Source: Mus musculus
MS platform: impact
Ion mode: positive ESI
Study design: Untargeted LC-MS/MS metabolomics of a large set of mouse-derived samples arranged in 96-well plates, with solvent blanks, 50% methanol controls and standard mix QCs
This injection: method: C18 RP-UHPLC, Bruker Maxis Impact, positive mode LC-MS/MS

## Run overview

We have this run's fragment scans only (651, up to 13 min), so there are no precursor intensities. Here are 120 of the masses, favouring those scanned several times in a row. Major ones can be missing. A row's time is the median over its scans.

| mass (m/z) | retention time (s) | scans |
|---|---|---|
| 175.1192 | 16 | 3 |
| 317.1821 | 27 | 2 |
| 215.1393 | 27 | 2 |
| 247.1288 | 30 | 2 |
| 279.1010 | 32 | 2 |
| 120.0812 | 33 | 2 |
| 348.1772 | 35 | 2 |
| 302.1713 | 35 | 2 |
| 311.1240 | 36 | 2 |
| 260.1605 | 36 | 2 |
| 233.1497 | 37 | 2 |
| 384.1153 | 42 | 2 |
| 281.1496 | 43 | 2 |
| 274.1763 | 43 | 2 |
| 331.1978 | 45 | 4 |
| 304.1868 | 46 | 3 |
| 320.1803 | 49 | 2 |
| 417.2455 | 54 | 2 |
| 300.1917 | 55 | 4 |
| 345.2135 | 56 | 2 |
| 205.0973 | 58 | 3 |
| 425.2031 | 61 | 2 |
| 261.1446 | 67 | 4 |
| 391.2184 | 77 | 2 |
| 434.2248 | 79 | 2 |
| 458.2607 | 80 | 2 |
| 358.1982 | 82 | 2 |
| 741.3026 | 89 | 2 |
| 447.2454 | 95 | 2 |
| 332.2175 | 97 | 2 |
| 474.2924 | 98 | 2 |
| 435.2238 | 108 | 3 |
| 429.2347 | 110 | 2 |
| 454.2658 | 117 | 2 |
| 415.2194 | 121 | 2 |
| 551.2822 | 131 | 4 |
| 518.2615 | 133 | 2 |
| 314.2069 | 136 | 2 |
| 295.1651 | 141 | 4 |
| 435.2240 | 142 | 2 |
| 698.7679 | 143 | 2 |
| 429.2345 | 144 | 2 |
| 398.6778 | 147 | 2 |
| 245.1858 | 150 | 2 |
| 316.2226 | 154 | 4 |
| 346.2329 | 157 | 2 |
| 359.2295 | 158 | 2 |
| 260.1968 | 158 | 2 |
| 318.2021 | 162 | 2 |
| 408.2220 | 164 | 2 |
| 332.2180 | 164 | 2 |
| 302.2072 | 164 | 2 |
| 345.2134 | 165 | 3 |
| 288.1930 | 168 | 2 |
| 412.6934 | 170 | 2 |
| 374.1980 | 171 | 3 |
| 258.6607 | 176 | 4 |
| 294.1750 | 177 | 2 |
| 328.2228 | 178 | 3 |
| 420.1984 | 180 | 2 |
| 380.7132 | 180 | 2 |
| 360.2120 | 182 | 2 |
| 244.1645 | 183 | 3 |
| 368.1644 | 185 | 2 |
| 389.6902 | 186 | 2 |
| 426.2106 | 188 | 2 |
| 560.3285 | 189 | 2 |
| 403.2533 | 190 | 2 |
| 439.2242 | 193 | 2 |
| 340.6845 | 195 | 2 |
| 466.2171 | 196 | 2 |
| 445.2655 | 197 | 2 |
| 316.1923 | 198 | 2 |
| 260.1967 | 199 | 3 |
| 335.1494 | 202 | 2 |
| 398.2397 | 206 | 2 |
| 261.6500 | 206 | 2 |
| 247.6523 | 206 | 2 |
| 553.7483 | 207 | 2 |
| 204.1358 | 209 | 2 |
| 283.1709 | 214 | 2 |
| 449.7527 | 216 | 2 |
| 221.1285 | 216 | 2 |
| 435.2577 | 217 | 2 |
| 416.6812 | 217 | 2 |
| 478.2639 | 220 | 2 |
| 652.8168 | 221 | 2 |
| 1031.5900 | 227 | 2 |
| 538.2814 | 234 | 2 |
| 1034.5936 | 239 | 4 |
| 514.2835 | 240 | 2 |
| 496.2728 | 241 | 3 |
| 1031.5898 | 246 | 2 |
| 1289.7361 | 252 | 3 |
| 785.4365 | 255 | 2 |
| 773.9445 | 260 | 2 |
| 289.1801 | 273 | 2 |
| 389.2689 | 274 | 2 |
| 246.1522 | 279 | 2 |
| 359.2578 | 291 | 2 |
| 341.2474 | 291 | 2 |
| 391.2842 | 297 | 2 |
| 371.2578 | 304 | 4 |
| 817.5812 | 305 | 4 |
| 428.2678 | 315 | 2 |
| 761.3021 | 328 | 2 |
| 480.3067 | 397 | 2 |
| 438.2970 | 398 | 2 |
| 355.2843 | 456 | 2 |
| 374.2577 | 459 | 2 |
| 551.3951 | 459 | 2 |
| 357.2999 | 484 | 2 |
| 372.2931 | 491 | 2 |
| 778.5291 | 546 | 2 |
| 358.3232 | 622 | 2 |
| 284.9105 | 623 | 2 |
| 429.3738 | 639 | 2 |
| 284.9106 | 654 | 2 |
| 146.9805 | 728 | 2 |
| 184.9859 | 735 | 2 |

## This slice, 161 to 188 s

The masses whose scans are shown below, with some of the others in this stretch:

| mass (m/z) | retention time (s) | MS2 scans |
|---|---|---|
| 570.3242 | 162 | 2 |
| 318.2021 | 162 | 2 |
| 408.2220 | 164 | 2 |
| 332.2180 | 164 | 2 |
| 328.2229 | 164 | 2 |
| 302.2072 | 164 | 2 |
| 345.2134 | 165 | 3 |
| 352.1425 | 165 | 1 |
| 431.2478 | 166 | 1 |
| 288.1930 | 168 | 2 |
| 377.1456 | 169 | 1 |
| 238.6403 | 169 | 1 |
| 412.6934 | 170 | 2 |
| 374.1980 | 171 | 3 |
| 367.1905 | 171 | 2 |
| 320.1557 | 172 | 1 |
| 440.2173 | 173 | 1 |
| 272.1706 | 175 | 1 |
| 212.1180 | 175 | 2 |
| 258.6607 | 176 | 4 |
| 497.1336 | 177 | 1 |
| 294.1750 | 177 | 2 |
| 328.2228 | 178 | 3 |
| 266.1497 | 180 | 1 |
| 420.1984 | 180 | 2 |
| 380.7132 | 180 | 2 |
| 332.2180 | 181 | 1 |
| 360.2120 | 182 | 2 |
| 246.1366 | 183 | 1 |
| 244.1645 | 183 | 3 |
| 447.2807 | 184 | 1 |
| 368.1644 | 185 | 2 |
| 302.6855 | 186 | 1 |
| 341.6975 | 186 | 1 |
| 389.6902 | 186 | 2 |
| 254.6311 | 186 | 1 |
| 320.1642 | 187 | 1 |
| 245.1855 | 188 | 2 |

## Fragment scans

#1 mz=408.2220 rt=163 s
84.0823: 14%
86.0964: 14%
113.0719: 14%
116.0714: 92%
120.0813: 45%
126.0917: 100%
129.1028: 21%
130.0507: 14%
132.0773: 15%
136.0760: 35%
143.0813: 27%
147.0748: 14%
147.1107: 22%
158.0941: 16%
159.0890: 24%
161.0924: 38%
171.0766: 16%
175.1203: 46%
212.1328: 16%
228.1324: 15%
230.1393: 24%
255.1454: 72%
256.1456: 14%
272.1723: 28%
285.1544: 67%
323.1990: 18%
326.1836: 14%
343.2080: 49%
Fragments with one fitting formula: 171.0766 C7H11N2O3+, 161.0924 C6H13N2O3+, 143.0813 C6H11N2O2+, 136.0760 C8H10NO+, 130.0507 C5H8NO3+, 126.0917 C7H12NO+, 116.0714 C5H10NO2+, 86.0964 C5H12N+. Often a marker: 136.0760 (tyrosine immonium); isomers are possible.

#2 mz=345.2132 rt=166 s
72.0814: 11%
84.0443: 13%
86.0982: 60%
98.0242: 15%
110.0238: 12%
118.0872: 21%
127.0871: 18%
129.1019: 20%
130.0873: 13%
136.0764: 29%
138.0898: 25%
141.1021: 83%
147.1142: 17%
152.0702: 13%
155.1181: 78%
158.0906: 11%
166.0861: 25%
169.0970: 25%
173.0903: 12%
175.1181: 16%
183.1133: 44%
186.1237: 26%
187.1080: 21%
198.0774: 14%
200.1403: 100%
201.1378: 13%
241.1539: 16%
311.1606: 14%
C15H29N4O5+; most likely C15H28N4O5 as [M+H]+. No structure assigned.
Peaks:
- 72.0814 = C4H10N+
- 84.0443 = C4H6NO+
- 98.0242 = C4H4NO2+
- 110.0238 = C5H4NO2+
- 118.0872 = C5H12NO2+
- 127.0871 = C6H11N2O+
- 130.0873 = C6H12NO2+
- 136.0764 = C8H10NO+
- 138.0898 = C6H10N4+•
- 141.1021 = C7H13N2O+
- 152.0702 = C8H10NO2+
- 155.1181 = C8H15N2O+
- 166.0861 = C9H12NO2+
- 169.0970 = C8H13N2O2+
- 175.1181 = C6H15N4O2+
- 183.1133 = C9H15N2O2+
- 186.1237 = C8H16N3O2+
- 187.1080 = C8H15N2O3+
- 200.1403 = C9H18N3O2+
- 241.1539 = C12H21N2O3+
Ranked candidates for C15H28N4O5 [M+H]+:
- Asn-Val-Leu, CC(C)CC(NC(=O)C(NC(=O)C(N)CC(N)=O)C(C)C)C(=O)O, p=0.19
- Asn-Val-Ile, CCC(C)C(NC(=O)C(NC(=O)C(N)CC(N)=O)C(C)C)C(=O)O, p=0.05
- other, p=0.76

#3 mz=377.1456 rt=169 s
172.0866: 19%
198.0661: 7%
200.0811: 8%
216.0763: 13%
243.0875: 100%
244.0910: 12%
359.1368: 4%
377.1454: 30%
C17H20N4O6, [M+H]+: Riboflavin or an isomer (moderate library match). Cc1cc2nc3c(=O)[nH]c(=O)nc-3n(CC(O)C(O)C(O)CO)c2cc1C.
Peaks:
- 172.0866 = C10H10N3+
- 198.0661 = C11H8N3O+
- 200.0811 = C11H10N3O+
- 359.1368 = C17H19N4O5+ (H2O lost)
- 377.1454 = C17H21N4O6+ (precursor)

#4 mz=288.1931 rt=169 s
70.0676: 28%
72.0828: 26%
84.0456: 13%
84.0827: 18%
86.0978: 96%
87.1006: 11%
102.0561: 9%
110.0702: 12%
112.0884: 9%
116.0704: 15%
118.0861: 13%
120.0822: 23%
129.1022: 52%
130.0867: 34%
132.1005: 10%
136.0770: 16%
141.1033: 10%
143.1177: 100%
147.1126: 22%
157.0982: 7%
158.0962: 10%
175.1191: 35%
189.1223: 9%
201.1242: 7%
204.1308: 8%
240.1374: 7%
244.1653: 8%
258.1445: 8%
Tentative composition C13H26N3O4+.

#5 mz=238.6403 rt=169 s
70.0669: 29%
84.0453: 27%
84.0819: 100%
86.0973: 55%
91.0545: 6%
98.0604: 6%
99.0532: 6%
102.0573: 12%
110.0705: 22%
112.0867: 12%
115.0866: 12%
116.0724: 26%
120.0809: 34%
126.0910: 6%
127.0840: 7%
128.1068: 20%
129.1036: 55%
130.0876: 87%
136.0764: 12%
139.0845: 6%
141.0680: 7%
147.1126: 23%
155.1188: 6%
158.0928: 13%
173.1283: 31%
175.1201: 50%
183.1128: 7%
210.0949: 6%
Not annotated.

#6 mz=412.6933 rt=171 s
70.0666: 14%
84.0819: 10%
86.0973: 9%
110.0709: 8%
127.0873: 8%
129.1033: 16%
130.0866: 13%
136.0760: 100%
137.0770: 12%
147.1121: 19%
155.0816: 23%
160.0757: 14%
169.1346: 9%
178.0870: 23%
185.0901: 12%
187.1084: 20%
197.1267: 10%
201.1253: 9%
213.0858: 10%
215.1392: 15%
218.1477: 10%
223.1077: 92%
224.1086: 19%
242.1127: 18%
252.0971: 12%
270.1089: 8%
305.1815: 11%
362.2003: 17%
Fragments with one fitting formula: 155.0816 C7H11N2O2+, 136.0760 C8H10NO+, 130.0866 C6H12NO2+, 127.0873 C6H11N2O+, 110.0709 C5H8N3+. Often a marker: 136.0760 (tyrosine immonium); isomers are possible.

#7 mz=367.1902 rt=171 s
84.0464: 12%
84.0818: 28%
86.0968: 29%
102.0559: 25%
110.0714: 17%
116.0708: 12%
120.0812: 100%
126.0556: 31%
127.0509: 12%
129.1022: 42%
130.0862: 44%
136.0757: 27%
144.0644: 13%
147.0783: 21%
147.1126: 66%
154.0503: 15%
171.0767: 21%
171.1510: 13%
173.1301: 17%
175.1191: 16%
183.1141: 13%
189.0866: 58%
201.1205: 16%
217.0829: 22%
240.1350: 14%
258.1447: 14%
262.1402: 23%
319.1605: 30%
Fragments with one fitting formula: 154.0503 C7H8NO3+, 147.1126 C6H15N2O2+, 136.0757 C8H10NO+, 130.0862 C6H12NO2+, 126.0556 C6H8NO2+, 116.0708 C5H10NO2+, 110.0714 C5H8N3+, 86.0968 C5H12N+. Often a marker: 136.0757 (tyrosine immonium), 110.0714 (histidine immonium), 86.0968 (leucine or isoleucine immonium); isomers are possible.

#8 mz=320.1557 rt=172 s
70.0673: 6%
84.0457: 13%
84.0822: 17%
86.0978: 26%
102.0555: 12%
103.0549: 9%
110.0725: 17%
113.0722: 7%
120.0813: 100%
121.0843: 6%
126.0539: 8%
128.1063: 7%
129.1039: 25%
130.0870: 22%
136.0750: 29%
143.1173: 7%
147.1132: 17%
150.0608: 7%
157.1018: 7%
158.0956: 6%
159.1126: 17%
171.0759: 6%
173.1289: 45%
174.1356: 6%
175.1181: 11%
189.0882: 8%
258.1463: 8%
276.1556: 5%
Fragments with one fitting formula: 171.0759 C7H11N2O3+, 147.1132 C6H15N2O2+, 103.0549 C8H7+, 102.0555 C4H8NO2+.

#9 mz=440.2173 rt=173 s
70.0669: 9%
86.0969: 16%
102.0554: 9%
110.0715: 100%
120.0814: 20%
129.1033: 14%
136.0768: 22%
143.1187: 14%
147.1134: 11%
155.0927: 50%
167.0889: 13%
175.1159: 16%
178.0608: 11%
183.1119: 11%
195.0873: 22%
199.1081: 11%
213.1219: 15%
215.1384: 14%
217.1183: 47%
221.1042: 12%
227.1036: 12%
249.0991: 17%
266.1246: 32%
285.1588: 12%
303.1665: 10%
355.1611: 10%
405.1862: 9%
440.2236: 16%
Fragments with one fitting formula: 155.0927 C6H11N4O+, 143.1187 C7H15N2O+, 110.0715 C5H8N3+, 102.0554 C4H8NO2+, 86.0969 C5H12N+. Often a marker: 110.0715 (histidine immonium), 86.0969 (leucine or isoleucine immonium); isomers are possible.

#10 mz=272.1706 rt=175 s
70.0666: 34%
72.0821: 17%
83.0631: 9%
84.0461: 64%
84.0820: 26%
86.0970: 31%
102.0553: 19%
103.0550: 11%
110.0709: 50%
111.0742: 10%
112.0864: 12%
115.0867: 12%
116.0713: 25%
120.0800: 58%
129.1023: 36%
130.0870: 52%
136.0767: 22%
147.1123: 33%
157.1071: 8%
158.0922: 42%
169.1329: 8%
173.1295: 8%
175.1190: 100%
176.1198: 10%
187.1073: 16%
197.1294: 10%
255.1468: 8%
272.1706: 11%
C11H22N5O3+; most likely C11H21N5O3 as [M+H]+. No structure assigned.
Peaks:
- 86.0970 = C5H12N+
- 102.0553 = C4H8NO2+
- 103.0550 = C8H7+
- 110.0709 = C5H8N3+
- 112.0864 = C5H10N3+
- 115.0867 = C5H11N2O+
- 116.0713 = C5H10NO2+
- 130.0870 = C6H12NO2+
- 136.0767 = C8H10NO+
- 147.1123 = C6H15N2O2+
- 158.0922 = C6H12N3O2+
- 169.1329 = C9H17N2O+
- 173.1295 = C8H17N2O2+ (C3H5N3O lost)
- 175.1190 = C6H15N4O2+ (C5H7NO lost)
- 187.1073 = C8H15N2O3+ (C3H7N3 lost)
- 197.1294 = C10H17N2O2+ (CH5N3O lost)
- 272.1706 = C11H22N5O3+ (precursor)

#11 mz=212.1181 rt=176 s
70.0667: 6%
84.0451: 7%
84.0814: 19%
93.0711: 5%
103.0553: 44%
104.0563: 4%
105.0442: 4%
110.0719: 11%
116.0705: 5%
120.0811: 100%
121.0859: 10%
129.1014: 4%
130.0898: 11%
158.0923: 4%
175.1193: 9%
Fragments with one fitting formula: 84.0814 C5H10N+. Often a marker: 84.0814 (lysine or pipecolate immonium); isomers are possible.

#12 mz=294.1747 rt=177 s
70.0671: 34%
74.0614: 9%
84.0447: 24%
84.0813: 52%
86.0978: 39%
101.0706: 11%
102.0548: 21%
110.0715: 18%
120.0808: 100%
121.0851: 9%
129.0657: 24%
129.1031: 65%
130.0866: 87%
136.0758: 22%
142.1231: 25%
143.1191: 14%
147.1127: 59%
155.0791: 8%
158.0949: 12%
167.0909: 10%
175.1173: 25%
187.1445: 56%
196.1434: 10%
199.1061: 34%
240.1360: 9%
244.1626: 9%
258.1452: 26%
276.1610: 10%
Fragments with one fitting formula: 142.1231 C8H16NO+, 130.0866 C6H12NO2+, 110.0715 C5H8N3+, 102.0548 C4H8NO2+, 84.0813 C5H10N+, 84.0447 C4H6NO+. Often a marker: 110.0715 (histidine immonium), 84.0813 (lysine or pipecolate immonium), 84.0447 (glutamate or glutamine fragment); isomers are possible.

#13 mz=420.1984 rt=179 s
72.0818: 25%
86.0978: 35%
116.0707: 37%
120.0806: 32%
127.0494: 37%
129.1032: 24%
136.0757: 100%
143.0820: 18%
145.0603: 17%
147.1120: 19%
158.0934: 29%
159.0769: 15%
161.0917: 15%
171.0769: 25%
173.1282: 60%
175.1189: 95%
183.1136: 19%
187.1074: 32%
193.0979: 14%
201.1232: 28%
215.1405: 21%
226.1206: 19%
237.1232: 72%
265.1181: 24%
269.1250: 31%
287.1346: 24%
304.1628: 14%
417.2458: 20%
Fragments with one fitting formula: 171.0769 C7H11N2O3+, 161.0917 C6H13N2O3+, 159.0769 C6H11N2O3+, 145.0603 C5H9N2O3+, 143.0820 C6H11N2O2+, 136.0757 C8H10NO+, 116.0707 C5H10NO2+. Often a marker: 136.0757 (tyrosine immonium); isomers are possible.

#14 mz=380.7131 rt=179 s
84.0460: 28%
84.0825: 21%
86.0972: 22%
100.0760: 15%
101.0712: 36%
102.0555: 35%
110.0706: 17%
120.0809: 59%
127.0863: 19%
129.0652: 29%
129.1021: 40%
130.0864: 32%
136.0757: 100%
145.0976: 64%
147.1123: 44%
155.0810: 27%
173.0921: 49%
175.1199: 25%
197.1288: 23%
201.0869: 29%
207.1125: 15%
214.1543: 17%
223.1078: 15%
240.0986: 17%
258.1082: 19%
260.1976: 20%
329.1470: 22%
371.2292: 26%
Fragments with one fitting formula: 173.0921 C7H13N2O3+, 147.1123 C6H15N2O2+, 145.0976 C6H13N2O2+, 136.0757 C8H10NO+, 130.0864 C6H12NO2+, 129.0652 C5H9N2O2+, 110.0706 C5H8N3+, 102.0555 C4H8NO2+, 101.0712 C4H9N2O+, 100.0760 C5H10NO+, 86.0972 C5H12N+. Often a marker: 136.0757 (tyrosine immonium), 110.0706 (histidine immonium), 86.0972 (leucine or isoleucine immonium); isomers are possible.

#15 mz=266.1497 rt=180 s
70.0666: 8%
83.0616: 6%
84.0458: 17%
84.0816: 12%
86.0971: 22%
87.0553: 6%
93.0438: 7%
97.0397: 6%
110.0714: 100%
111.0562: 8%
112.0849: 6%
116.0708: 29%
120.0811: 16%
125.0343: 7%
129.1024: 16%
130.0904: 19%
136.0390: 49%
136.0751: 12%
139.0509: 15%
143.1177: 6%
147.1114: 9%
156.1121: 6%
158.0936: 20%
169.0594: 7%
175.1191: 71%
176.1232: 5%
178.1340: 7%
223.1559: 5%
Fragments with one fitting formula: 125.0343 C5H5N2O2+, 116.0708 C5H10NO2+, 110.0714 C5H8N3+, 97.0397 C4H5N2O+, 87.0553 C3H7N2O+, 86.0971 C5H12N+. Often a marker: 110.0714 (histidine immonium), 86.0971 (leucine or isoleucine immonium); isomers are possible.

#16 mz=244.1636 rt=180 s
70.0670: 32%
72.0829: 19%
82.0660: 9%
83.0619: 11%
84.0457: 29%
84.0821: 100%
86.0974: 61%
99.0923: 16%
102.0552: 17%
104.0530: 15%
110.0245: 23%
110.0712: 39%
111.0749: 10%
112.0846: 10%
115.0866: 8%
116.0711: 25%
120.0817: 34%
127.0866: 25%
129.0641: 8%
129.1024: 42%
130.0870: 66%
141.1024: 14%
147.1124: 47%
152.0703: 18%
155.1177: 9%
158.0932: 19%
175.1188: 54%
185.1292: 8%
Fragments with one fitting formula: 147.1124 C6H15N2O2+, 127.0866 C6H11N2O+, 115.0866 C5H11N2O+, 110.0712 C5H8N3+. Often a marker: 110.0712 (histidine immonium); isomers are possible.

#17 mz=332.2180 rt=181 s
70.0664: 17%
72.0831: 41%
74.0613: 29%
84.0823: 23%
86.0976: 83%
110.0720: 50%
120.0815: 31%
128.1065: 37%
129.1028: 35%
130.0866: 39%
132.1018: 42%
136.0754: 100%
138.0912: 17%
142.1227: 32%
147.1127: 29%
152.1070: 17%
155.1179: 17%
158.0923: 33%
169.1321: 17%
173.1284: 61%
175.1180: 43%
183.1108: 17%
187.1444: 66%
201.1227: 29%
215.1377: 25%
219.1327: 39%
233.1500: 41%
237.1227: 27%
C15H30N3O5+; most likely C15H29N3O5 as [M+H]+. No structure assigned.
Peaks:
- 110.0720 = C5H8N3+
- 128.1065 = C7H14NO+
- 130.0866 = C6H12NO2+
- 132.1018 = C6H14NO2+
- 136.0754 = C8H10NO+
- 138.0912 = C8H12NO+
- 142.1227 = C8H16NO+
- 147.1127 = C6H15N2O2+
- 152.1070 = C9H14NO+
- 155.1179 = C8H15N2O+
- 158.0923 = C6H12N3O2+
- 173.1284 = C8H17N2O2+
- 187.1444 = C9H19N2O2+
- 201.1227 = C9H17N2O3+
- 233.1500 = C10H21N2O4+ (C5H9NO lost)
- 237.1227 = C12H17N2O3+
Ranked candidates for C15H29N3O5 [M+H]+:
- Thr-Val-Leu, CC(C)CC(NC(=O)C(NC(=O)C(N)C(C)O)C(C)C)C(=O)O, p=0.06
- Val-Thr-Ile, CCC(C)C(NC(=O)C(NC(=O)C(N)C(C)C)C(C)O)C(=O)O, p=0.06
- Ile-Thr-Val, CCC(C)C(N)C(=O)NC(C(=O)NC(C(=O)O)C(C)C)C(C)O, p=0.05
- Leu-Thr-Val, CC(C)CC(N)C(=O)NC(C(=O)NC(C(=O)O)C(C)C)C(C)O, p=0.05
- Thr-Val-Ile, CCC(C)C(NC(=O)C(NC(=O)C(N)C(C)O)C(C)C)C(=O)O, p=0.04
- other, p=0.74

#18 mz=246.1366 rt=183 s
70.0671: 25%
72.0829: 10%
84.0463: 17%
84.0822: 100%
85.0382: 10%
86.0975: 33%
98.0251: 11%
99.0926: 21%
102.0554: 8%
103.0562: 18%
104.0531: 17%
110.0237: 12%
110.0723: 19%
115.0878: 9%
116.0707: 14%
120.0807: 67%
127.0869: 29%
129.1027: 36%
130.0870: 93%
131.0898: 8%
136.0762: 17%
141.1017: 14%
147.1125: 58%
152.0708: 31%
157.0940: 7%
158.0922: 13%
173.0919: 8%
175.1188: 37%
Fragments with one fitting formula: 127.0869 C6H11N2O+.

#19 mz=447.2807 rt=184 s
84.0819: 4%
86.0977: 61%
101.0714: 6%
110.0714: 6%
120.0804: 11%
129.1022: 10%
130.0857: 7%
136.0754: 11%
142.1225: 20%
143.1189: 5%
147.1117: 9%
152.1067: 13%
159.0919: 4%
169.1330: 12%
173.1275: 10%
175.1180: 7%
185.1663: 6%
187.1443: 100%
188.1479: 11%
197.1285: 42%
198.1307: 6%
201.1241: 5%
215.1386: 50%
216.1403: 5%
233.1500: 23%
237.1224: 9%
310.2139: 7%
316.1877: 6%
C20H39N4O7+; most likely C20H38N4O7 as [M+H]+. No structure assigned.
Peaks:
- 101.0714 = C4H9N2O+
- 110.0714 = C5H8N3+
- 130.0857 = C6H12NO2+
- 136.0754 = C8H10NO+
- 142.1225 = C8H16NO+
- 143.1189 = C7H15N2O+
- 152.1067 = C9H14NO+
- 159.0919 = C10H11N2+
- 169.1330 = C9H17N2O+
- 187.1443 = C9H19N2O2+
- 197.1285 = C10H17N2O2+
- 201.1241 = C9H17N2O3+
- 215.1386 = C10H19N2O3+
- 233.1500 = C10H21N2O4+
- 316.1877 = C14H26N3O5+

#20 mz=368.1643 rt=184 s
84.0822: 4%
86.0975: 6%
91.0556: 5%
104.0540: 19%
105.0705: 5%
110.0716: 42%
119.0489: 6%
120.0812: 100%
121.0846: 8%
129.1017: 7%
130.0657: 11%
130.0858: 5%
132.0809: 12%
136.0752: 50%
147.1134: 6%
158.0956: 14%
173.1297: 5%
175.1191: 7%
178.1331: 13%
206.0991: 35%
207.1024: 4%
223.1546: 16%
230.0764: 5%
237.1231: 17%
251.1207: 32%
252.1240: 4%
C17H26N3O4S+; most likely C17H25N3O4S as [M+H]+. No structure assigned.
Peaks:
- 105.0705 = C8H9+
- 110.0716 = C5H8N3+
- 119.0489 = C8H7O+
- 130.0657 = C9H8N+
- 130.0858 = C6H12NO2+
- 132.0809 = C9H10N+
- 136.0752 = C8H10NO+
- 147.1134 = C6H15N2O2+
- 158.0956 = C11H12N+
- 178.1331 = C10H16N3+
- 206.0991 = C12H16NS+
- 237.1231 = C12H17N2O3+
- 251.1207 = C13H19N2OS+
Ranked candidates for C17H25N3O4S [M+H]+:
- Met-Phe-Ala, CSCCC(N)C(=O)NC(Cc1ccccc1)C(=O)NC(C)C(=O)O, p=0.47
- other, p=0.53

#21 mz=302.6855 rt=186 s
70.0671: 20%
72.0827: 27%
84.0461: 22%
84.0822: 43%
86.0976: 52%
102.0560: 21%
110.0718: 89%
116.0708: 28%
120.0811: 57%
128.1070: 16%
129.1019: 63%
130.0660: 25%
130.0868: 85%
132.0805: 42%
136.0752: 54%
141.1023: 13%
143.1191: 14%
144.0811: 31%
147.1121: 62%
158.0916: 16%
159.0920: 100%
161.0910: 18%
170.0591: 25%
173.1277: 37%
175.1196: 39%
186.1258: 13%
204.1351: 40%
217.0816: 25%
No confident match or formula.

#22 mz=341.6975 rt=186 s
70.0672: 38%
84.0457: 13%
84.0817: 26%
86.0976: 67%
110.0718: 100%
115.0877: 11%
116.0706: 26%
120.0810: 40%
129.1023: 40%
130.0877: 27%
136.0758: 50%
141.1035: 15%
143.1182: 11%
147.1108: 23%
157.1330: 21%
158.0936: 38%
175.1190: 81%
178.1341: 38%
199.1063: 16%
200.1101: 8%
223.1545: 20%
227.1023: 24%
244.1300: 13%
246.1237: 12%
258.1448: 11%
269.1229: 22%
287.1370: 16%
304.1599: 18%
Fragments with one fitting formula: 136.0758 C8H10NO+, 116.0706 C5H10NO2+. Often a marker: 136.0758 (tyrosine immonium); isomers are possible.

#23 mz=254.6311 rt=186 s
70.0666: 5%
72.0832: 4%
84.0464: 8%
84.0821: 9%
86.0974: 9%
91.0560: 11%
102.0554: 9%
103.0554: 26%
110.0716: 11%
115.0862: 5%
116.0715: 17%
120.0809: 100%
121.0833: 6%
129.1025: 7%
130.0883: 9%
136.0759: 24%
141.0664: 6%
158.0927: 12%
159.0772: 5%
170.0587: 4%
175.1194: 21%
Unknown.

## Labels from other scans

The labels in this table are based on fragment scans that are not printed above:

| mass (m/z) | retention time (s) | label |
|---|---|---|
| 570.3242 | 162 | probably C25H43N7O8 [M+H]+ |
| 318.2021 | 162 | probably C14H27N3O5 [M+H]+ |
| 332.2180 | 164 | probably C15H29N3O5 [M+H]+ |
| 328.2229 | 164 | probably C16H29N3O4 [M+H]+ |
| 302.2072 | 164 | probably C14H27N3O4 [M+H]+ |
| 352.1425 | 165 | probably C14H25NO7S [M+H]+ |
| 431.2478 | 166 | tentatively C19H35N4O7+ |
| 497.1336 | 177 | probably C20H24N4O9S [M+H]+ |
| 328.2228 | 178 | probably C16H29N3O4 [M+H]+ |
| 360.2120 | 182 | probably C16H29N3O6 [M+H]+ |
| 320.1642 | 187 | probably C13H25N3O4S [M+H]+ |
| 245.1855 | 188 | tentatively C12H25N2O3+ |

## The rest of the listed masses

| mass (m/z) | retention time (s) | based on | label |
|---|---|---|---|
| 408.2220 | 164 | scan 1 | unknown |
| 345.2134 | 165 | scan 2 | probably C15H28N4O5 [M+H]+ |
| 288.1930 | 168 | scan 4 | tentatively C13H26N3O4+ |
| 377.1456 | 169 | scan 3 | tentatively Riboflavin or an isomer, C17H20N4O6 [M+H]+ |
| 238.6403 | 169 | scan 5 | unknown |
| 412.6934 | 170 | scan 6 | unknown |
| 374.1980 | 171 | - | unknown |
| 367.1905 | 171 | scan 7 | unknown |
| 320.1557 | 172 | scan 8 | unknown |
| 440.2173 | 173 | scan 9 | unknown |
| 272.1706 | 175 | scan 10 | probably C11H21N5O3 [M+H]+ |
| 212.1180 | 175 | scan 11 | unknown |
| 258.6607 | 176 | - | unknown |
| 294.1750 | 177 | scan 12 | unknown |
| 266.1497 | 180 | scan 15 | unknown |
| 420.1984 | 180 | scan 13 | unknown |
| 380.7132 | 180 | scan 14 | unknown |
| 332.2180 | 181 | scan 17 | probably C15H29N3O5 [M+H]+ |
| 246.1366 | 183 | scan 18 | unknown |
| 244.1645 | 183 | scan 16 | unknown |
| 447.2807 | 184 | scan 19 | probably C20H38N4O7 [M+H]+ |
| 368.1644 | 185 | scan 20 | probably C17H25N3O4S [M+H]+ |
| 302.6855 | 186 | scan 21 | unknown |
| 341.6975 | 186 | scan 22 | unknown |
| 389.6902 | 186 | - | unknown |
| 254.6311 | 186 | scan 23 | unknown |